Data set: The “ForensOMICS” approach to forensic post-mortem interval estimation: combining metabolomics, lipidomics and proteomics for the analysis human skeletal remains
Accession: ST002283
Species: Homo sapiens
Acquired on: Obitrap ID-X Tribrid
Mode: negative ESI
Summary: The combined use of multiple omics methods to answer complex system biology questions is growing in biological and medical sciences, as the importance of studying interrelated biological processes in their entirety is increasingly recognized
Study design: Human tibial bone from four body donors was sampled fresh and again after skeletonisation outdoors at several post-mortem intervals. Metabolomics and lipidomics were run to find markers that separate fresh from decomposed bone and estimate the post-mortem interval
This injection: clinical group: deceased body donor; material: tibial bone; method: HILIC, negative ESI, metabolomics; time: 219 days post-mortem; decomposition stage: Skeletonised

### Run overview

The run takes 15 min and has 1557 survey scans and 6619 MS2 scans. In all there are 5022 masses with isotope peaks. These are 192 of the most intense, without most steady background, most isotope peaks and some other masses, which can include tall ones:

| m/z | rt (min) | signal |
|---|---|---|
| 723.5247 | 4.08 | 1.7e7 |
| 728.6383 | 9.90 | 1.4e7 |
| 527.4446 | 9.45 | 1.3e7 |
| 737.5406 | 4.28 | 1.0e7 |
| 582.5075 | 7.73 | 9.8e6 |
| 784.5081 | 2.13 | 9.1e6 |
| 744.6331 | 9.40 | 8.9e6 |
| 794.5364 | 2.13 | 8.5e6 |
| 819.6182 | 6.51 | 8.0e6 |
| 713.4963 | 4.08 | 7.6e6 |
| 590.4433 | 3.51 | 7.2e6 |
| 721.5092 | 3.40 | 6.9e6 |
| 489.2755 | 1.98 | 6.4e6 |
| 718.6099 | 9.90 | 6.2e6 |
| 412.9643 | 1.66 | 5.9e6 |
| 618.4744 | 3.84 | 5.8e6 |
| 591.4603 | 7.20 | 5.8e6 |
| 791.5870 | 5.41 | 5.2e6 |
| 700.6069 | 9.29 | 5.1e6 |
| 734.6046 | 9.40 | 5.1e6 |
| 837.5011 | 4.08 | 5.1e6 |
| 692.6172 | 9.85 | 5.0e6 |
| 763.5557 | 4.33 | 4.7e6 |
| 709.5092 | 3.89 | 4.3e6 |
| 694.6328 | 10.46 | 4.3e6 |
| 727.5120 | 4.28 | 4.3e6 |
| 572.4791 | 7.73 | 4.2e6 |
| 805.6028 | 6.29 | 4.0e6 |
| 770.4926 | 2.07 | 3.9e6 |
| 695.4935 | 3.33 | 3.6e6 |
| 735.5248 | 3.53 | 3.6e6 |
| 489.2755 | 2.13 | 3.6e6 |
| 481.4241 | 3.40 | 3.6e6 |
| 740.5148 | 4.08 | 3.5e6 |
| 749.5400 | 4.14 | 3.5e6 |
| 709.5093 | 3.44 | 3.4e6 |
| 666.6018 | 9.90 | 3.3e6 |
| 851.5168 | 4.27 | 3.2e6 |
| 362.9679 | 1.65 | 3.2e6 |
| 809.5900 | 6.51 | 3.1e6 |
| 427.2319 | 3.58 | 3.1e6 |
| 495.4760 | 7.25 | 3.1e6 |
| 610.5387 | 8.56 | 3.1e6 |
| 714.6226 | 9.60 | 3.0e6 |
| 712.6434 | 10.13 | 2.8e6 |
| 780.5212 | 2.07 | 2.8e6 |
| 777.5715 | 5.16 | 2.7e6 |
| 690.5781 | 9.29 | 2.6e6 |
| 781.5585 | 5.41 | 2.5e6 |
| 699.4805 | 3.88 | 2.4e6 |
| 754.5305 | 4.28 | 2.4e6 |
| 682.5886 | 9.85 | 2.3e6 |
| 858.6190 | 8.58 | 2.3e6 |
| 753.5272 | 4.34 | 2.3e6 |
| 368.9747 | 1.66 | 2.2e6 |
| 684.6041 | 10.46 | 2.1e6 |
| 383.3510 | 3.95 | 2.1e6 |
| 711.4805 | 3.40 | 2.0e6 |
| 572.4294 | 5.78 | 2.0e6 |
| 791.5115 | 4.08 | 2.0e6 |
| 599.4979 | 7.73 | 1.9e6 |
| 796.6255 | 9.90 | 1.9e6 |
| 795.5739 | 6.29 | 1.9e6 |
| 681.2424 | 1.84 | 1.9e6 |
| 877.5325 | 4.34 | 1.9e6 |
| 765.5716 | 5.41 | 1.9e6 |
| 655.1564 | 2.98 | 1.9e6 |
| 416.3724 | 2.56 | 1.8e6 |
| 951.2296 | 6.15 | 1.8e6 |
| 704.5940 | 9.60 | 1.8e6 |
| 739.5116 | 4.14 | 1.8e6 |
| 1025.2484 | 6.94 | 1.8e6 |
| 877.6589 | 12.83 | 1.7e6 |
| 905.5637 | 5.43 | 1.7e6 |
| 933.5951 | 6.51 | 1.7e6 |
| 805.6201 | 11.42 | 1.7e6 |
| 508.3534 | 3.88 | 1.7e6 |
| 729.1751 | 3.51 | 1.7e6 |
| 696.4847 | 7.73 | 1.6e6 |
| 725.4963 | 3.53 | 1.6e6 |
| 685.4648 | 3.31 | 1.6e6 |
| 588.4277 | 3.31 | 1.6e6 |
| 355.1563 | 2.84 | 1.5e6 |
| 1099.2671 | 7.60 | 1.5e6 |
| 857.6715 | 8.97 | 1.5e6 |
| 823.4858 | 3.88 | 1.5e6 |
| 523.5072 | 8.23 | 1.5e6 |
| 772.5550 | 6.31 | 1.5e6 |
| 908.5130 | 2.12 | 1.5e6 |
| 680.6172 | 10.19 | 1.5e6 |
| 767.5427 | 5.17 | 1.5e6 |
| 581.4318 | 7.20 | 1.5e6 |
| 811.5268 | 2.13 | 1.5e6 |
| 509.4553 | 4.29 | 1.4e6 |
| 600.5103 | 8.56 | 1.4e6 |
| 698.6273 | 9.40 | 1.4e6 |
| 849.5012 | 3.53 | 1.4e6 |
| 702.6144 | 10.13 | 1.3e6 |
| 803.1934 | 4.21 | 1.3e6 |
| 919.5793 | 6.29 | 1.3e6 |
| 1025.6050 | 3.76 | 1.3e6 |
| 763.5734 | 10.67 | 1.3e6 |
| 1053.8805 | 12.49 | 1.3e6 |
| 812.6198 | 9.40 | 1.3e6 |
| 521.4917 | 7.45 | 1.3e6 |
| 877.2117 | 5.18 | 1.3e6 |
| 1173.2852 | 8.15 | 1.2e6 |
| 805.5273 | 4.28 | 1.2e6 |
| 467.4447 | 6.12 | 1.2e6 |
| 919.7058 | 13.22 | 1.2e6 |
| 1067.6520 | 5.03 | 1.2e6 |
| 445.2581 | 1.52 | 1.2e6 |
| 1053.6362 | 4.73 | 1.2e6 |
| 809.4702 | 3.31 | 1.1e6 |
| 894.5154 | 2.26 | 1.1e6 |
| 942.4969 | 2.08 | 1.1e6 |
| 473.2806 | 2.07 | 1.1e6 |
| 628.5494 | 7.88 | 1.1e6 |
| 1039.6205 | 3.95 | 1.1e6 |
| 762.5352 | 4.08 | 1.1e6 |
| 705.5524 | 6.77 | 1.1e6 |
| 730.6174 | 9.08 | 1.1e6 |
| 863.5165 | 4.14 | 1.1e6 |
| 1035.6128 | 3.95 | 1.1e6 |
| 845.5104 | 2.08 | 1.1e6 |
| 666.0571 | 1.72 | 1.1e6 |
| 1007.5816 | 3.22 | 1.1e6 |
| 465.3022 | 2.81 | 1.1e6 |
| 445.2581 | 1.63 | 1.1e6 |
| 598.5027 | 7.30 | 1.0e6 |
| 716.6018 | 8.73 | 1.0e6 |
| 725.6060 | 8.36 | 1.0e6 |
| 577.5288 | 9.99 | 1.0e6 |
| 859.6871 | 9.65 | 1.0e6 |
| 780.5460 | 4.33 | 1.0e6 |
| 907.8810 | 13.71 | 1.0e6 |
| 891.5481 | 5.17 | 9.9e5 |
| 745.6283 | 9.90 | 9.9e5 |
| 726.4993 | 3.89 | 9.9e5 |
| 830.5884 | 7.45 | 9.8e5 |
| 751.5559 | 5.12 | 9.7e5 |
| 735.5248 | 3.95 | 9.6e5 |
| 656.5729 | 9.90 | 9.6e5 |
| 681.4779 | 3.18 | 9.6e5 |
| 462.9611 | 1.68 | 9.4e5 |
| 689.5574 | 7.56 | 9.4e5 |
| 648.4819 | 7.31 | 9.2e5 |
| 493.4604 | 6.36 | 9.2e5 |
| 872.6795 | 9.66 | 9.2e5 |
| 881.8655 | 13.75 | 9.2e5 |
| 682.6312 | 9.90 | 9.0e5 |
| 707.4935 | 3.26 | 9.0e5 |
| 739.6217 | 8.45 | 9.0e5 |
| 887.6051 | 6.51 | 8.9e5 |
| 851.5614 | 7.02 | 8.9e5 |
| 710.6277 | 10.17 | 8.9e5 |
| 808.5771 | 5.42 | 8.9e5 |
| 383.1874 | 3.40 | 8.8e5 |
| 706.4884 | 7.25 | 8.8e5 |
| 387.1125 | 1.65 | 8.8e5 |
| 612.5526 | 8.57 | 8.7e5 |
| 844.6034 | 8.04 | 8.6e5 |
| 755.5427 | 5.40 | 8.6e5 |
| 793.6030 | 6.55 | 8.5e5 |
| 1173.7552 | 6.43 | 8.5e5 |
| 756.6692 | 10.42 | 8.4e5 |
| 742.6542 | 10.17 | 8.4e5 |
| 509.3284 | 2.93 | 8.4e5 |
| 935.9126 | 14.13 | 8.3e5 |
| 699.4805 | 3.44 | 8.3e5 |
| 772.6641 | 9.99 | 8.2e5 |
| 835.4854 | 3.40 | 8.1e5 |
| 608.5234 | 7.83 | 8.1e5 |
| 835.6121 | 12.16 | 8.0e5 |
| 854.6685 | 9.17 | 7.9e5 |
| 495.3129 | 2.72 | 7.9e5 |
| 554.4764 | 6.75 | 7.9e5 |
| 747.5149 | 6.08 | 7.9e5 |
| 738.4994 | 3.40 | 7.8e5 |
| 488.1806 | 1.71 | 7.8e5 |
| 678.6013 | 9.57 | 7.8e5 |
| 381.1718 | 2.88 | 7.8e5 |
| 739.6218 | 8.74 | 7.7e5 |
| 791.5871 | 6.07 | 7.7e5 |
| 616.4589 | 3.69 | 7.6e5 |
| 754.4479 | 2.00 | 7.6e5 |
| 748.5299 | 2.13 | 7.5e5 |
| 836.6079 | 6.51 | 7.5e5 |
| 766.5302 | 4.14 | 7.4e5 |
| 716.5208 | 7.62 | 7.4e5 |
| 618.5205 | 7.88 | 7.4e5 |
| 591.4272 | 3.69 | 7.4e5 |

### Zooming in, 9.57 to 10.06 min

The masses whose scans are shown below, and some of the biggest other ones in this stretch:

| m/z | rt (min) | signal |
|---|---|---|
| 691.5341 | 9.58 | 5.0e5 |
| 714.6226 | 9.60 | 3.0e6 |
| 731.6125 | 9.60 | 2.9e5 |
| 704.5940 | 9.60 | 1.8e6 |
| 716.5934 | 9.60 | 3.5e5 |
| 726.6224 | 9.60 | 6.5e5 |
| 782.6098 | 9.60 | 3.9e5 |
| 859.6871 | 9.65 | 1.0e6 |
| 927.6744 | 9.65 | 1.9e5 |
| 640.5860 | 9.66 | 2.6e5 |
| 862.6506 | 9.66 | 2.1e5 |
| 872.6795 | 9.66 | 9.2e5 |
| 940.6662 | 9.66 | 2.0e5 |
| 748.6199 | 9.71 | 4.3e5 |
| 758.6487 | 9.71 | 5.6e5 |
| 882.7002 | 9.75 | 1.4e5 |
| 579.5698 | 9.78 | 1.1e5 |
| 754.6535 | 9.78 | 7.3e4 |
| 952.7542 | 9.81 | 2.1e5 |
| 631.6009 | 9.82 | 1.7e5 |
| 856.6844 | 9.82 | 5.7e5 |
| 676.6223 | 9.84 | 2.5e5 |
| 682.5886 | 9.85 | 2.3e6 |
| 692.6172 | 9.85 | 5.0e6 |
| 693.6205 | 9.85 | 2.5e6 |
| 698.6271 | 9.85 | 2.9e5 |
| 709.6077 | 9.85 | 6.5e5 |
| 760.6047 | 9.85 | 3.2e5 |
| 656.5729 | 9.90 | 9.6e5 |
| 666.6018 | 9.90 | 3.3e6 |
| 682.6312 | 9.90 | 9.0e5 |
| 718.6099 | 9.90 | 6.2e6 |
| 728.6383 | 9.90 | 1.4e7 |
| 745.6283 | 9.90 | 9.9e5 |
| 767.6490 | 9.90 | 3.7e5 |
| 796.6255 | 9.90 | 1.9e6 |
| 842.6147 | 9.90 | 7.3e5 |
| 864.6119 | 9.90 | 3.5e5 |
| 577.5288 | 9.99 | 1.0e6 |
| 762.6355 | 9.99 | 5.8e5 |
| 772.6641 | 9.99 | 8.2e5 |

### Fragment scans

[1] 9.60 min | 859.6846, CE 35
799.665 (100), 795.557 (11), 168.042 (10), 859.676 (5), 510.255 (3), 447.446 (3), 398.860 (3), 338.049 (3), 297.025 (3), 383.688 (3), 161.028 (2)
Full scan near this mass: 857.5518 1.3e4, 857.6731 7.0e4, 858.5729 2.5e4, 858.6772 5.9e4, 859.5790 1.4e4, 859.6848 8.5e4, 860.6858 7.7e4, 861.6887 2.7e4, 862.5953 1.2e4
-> sphingomyelin; SM 42:1;O2; C47H95N2O6P; [M+HCOO]-.
Annotated peaks:
- 168.042: C4H11NO4P-
- 799.665: C46H92N2O6P- loss of C2H4O2

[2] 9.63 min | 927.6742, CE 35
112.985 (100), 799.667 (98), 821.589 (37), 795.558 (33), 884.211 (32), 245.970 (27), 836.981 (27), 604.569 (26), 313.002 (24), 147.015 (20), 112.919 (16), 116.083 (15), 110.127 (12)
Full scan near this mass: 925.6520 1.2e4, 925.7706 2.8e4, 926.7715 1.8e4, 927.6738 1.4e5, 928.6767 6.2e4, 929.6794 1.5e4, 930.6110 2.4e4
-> Elutes with scan 1, and the two masses fit one molecule, C47H95N2O6P, as [M+HCOO]- there and [M+HCOO+HCOONa]- here. That would make the ion C49H97N2NaO10P-.
Annotated peaks:
- 112.985: C2H2NaO4-

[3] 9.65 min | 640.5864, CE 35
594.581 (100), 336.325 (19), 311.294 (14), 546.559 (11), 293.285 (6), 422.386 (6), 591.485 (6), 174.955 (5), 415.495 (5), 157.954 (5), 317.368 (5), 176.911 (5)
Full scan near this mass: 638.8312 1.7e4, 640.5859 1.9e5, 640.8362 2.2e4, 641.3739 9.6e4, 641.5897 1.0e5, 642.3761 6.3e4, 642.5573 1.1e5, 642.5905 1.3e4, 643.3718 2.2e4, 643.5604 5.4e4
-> Ion formula C39H78NO5-; adduct and structure open. (p = 1.00). Likely class: Sphingolipids.
Annotated peaks:
- 293.285: C20H37O-
- 311.294: C20H39O2-
- 336.325: C22H42NO-
- 546.559: C37H72NO- loss of C2H6O4
- 594.581: C38H76NO3- loss of CH2O2

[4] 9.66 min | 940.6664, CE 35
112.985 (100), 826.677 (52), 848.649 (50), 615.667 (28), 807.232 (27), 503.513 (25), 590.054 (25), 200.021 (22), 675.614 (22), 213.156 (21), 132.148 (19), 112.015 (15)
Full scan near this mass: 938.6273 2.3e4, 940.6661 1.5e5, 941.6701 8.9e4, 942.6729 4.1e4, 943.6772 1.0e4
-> Ion formula C50H95NNaO13-; adduct and structure open. This ion alone may not settle the call. (p = 0.96).
Annotated peaks:
- 112.985: C2H2NaO4-
- 200.021: C7H6NO6-
- 675.614: C40H83O7-

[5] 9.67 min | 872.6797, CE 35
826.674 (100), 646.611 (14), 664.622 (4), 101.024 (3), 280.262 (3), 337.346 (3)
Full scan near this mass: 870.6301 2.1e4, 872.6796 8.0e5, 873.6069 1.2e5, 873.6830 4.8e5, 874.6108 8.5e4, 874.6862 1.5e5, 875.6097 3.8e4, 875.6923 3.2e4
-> Ion formula C49H94NO11-; adduct and structure open. (p = 1.00).
Annotated peaks:
- 646.611: C42H80NO3-
- 664.622: C42H82NO4-
- 826.674: C48H92NO9- loss of CH2O2

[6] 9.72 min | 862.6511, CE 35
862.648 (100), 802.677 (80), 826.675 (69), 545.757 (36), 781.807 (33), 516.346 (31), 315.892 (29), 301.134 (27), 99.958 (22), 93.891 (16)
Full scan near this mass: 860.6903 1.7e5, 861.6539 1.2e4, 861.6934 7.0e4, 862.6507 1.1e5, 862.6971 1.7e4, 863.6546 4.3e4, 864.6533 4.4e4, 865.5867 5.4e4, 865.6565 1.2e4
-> Comes out with scan 5, and the two masses fit one molecule, C48H93NO9, as [M+HCOO]- there and [M+Cl]- here. Probably HexCer 42:1;O3, C48H93NO9, as [M+Cl]-. A better scan would help confirm this. (p = 0.72).
Annotated peaks:
- 301.134: C19H22ClO-
- 516.346: C28H51ClNO5-
- 802.677: C46H92NO9- loss of C2HCl
- 826.675: C48H92NO9- loss of HCl
- 862.648: C48H93ClNO9- (precursor)

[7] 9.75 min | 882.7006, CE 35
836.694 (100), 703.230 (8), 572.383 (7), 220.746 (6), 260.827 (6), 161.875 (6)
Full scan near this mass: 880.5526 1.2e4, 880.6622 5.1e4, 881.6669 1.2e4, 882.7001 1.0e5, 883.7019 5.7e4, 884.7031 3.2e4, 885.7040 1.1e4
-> Best ion formula, uncertain: C51H96NO10-. (p = 0.59).
Annotated peaks:
- 572.383: C30H54NO9-
- 836.694: C50H94NO8- loss of CH2O2

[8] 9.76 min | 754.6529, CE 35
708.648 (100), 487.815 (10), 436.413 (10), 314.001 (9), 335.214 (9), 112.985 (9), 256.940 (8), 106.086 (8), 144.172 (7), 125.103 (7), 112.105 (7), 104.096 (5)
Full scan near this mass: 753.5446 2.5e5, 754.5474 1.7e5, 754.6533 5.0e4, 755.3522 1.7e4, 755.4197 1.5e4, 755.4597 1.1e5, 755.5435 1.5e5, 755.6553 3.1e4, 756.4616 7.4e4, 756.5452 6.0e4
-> Ion formula C45H88NO7-; adduct and structure open. (p = 0.98).
Annotated peaks:
- 106.086: C4H12NO2-
- 436.413: C28H54NO2-
- 708.648: C44H86NO5- loss of CH2O2

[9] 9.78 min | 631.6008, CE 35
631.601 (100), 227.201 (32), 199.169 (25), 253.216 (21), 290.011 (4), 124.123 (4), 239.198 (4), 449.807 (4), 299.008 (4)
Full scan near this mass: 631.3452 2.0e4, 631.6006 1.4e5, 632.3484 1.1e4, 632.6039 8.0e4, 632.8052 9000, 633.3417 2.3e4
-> Formula candidates: C42H79O3-, score 0.69; C37H79N2O5-, score 0.08. The first would be C42H80O3 as [M-H]-. Under C42H79O3-: assigned ions: 253.216 C16H29O2-, 239.198 C15H27O2-, 227.201 C14H27O2-, 199.169 C12H23O2-.

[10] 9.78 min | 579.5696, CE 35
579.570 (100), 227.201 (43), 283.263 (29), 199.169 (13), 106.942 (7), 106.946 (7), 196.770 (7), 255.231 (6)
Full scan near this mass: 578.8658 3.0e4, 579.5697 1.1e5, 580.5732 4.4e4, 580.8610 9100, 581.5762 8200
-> Likely formula C38H76O3 ([M-H]-, ion C38H75O3-). (p = 0.76). Likely class: Fatty Acyls.
Annotated peaks:
- 199.169: C12H23O2-
- 227.201: C14H27O2-
- 255.231: C16H31O2-
- 283.263: C18H35O2-
- 579.570: C38H75O3- (precursor)
Chance of each structure for C38H76O3 [M-H]-:
- 0.04 20-hydroxyicosyl octadecanoate, CCCCCCCCCCCCCCCCCC(=O)OCCCCCCCCCCCCCCCCCCCCO
- 0.04 12-hydroxyoctadecyl icosanoate, CCCCCCCCCCCCCCCCCCCC(=O)OCCCCCCCCCCCC(O)CCCCCC
- 0.04 CCCCCCCCCCCC(=O)OCCCCCCCCCCCCCCCCCC(O)CCCCCCCC (in silico)
- 0.04 CCCCCCCCCCCCCC(=O)OCCCCCCCCCCCCCCCCCCCCCCCCO (in silico)
- 0.84 other

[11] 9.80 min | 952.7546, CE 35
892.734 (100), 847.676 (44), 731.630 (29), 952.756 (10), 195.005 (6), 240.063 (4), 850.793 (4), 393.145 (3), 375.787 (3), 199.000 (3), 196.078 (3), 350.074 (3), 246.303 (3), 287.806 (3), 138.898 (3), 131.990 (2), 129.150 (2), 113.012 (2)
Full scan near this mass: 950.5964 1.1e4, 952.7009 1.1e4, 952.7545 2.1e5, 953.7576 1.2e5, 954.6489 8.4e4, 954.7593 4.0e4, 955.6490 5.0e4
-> Best ion formula, uncertain: C63H99O6-. The selected precursor is its M+1 isotope peak. (p = 0.62)

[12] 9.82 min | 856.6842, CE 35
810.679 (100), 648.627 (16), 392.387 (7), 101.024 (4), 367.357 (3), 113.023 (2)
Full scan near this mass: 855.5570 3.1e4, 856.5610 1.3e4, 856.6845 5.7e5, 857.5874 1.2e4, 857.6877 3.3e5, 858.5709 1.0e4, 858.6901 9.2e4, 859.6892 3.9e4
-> Ion formula C49H94NO10-; adduct and structure open. (p = 1.00). Likely class: Sphingolipids.
Annotated peaks:
- 392.387: C26H50NO-
- 648.627: C42H82NO3-
- 810.679: C48H92NO8- loss of CH2O2

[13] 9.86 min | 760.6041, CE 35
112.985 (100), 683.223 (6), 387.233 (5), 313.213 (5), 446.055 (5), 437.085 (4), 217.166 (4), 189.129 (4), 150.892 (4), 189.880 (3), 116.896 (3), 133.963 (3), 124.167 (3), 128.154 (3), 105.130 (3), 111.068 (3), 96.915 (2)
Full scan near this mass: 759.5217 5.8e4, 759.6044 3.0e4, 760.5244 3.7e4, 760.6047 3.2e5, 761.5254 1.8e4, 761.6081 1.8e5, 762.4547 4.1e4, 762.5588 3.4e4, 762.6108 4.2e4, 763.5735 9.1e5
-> Ion formula C44H83NNaO7-; adduct and structure open. This ion alone may not settle the call. (p = 0.98).
Annotated peaks:
- 112.985: C2H2NaO4-
- 189.129: C13H17O-

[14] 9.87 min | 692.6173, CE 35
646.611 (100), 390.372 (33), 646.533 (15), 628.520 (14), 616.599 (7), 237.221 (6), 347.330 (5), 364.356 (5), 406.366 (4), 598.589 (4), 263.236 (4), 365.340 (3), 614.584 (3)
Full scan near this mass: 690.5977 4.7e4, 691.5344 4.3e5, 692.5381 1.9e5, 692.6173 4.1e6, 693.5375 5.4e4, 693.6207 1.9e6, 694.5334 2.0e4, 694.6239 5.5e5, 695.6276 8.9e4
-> Ion formula C43H82NO5-; adduct and structure open. (p = 1.00). Likely class: Sphingolipids.
Annotated peaks:
- 237.221: C16H29O-
- 263.236: C18H31O-
- 347.330: C24H43O-
- 364.356: C24H46NO-
- 390.372: C26H48NO-
- 406.366: C26H48NO2-
- 598.589: C41H76NO- loss of C2H6O4
- 616.599: C41H78NO2- loss of C2H4O3
- 646.611: C42H80NO3- loss of CH2O2

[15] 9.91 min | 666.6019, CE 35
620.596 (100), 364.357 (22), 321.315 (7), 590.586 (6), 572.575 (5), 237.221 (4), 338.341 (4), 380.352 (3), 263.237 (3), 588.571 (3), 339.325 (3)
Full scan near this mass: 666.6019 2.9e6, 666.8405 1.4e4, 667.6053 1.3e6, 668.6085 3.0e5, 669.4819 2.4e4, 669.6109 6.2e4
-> Ion formula C41H80NO5-; adduct and structure open. (p = 1.00). Likely class: Sphingolipids.
Annotated peaks:
- 237.221: C16H29O-
- 321.315: C22H41O-
- 338.341: C22H44NO-
- 364.357: C24H46NO-
- 572.575: C39H74NO- loss of C2H6O4
- 590.586: C39H76NO2- loss of C2H4O3
- 620.596: C40H78NO3- loss of CH2O2

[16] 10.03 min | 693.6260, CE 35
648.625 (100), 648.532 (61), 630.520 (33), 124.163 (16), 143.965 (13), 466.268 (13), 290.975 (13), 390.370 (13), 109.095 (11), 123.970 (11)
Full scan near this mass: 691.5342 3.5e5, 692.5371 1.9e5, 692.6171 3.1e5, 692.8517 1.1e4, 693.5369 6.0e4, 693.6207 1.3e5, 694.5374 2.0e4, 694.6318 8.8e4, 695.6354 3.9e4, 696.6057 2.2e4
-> Ion formula C43H82NO5-; adduct and structure open. The selected precursor is its M+1 isotope peak.

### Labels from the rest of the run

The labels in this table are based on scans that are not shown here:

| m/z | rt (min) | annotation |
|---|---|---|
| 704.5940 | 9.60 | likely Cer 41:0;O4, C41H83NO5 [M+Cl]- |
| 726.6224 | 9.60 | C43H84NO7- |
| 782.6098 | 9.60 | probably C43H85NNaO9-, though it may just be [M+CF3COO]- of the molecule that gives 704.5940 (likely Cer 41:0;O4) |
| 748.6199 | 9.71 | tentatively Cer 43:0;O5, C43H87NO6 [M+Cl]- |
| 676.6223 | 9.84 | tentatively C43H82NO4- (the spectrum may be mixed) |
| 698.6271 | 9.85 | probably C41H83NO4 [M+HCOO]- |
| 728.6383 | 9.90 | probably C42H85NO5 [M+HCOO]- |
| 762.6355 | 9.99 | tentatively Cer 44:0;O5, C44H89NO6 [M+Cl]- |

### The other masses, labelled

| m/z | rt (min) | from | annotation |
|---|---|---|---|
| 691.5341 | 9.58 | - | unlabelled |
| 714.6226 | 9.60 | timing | probably [M+HCOO]- of the molecule that gives 704.5940 (likely Cer 41:0;O4) |
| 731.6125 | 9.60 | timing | probably [M+NO3]- of the molecule that gives 704.5940 (likely Cer 41:0;O4) |
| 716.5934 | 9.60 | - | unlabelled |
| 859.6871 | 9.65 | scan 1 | SM 42:1;O2, C47H95N2O6P [M+HCOO]- |
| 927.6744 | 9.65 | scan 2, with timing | probably [M+HCOO+HCOONa]- of the molecule that gives 859.6871 (SM 42:1;O2) |
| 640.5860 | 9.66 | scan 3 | C39H78NO5- |
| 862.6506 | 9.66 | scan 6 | likely HexCer 42:1;O3, C48H93NO9 [M+Cl]- |
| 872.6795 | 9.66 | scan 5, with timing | probably [M+HCOO]- of the molecule that gives 862.6506 (likely HexCer 42:1;O3) |
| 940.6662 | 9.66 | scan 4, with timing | probably C50H95NNaO13-, though it may just be [M+CF3COO]- of the molecule that gives 862.6506 (likely HexCer 42:1;O3) |
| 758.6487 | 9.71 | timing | probably [M+HCOO]- of the molecule that gives 748.6199 (tentatively Cer 43:0;O5) |
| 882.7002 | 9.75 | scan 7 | tentatively C51H96NO10- |
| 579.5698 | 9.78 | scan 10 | probably C38H76O3 [M-H]- |
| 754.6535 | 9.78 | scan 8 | C45H88NO7- |
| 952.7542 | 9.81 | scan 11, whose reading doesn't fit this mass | unlabelled |
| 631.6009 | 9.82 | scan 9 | unlabelled |
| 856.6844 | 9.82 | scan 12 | C49H94NO10- |
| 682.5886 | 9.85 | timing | probably [M+Cl]- of the molecule that gives 692.6172 (C42H81NO3) |
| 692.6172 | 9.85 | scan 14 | C43H82NO5-, which with 682.5886, 709.6077 and 760.6047 fits [M+HCOO]- of C42H81NO3 |
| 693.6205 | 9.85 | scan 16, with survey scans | probably an isotope peak of 692.6172 |
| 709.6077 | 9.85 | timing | probably [M+NO3]- of the molecule that gives 692.6172 (C42H81NO3) |
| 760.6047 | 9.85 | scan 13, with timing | probably [M+HCOO+HCOONa]- of the molecule that gives 692.6172 (C42H81NO3) |
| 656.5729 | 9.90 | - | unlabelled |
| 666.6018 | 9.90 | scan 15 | C41H80NO5- |
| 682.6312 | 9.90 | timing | probably [M-H]- of the molecule that gives 728.6383 (C42H85NO5) |
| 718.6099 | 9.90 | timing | probably [M+Cl]- of the molecule that gives 728.6383 (C42H85NO5) |
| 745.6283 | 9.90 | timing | probably [M+NO3]- of the molecule that gives 728.6383 (C42H85NO5) |
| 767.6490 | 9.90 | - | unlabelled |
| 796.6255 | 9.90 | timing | probably [M+HCOO+HCOONa]- of the molecule that gives 728.6383 (C42H85NO5) |
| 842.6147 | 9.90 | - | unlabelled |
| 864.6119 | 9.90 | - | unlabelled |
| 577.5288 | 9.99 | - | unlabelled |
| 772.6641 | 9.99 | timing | probably [M+HCOO]- of the molecule that gives 762.6355 (tentatively Cer 44:0;O5) |

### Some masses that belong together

- At 9.60 min, 3 masses probably come from one molecule, likely Cer 41:0;O4 (C41H83NO5): 704.5940 [M+Cl]-, 714.6226 [M+HCOO]- and 731.6125 [M+NO3]-.
- At 9.65 min, 2 masses probably come from one molecule, SM 42:1;O2 (C47H95N2O6P): 859.6871 [M+HCOO]- and 927.6744 [M+HCOO+HCOONa]-.
- At 9.66 min, 2 masses probably come from one molecule, likely HexCer 42:1;O3 (C48H93NO9): 862.6506 [M+Cl]- and 872.6795 [M+HCOO]-.
- At 9.71 min, 2 masses probably come from one molecule, tentatively Cer 43:0;O5 (C43H87NO6): 748.6199 [M+Cl]- and 758.6487 [M+HCOO]-.
- At 9.85 min, 4 masses probably come from one molecule, C42H81NO3: 692.6172 [M+HCOO]-, 682.5886 [M+Cl]-, 709.6077 [M+NO3]- and 760.6047 [M+HCOO+HCOONa]-.
- At 9.90 min, 5 masses probably come from one molecule, C42H85NO5: 728.6383 [M+HCOO]-, 682.6312 [M-H]-, 718.6099 [M+Cl]-, 745.6283 [M+NO3]- and 796.6255 [M+HCOO+HCOONa]-.
- At 9.99 min, 2 masses probably come from one molecule, tentatively Cer 44:0;O5 (C44H89NO6): 762.6355 [M+Cl]- and 772.6641 [M+HCOO]-.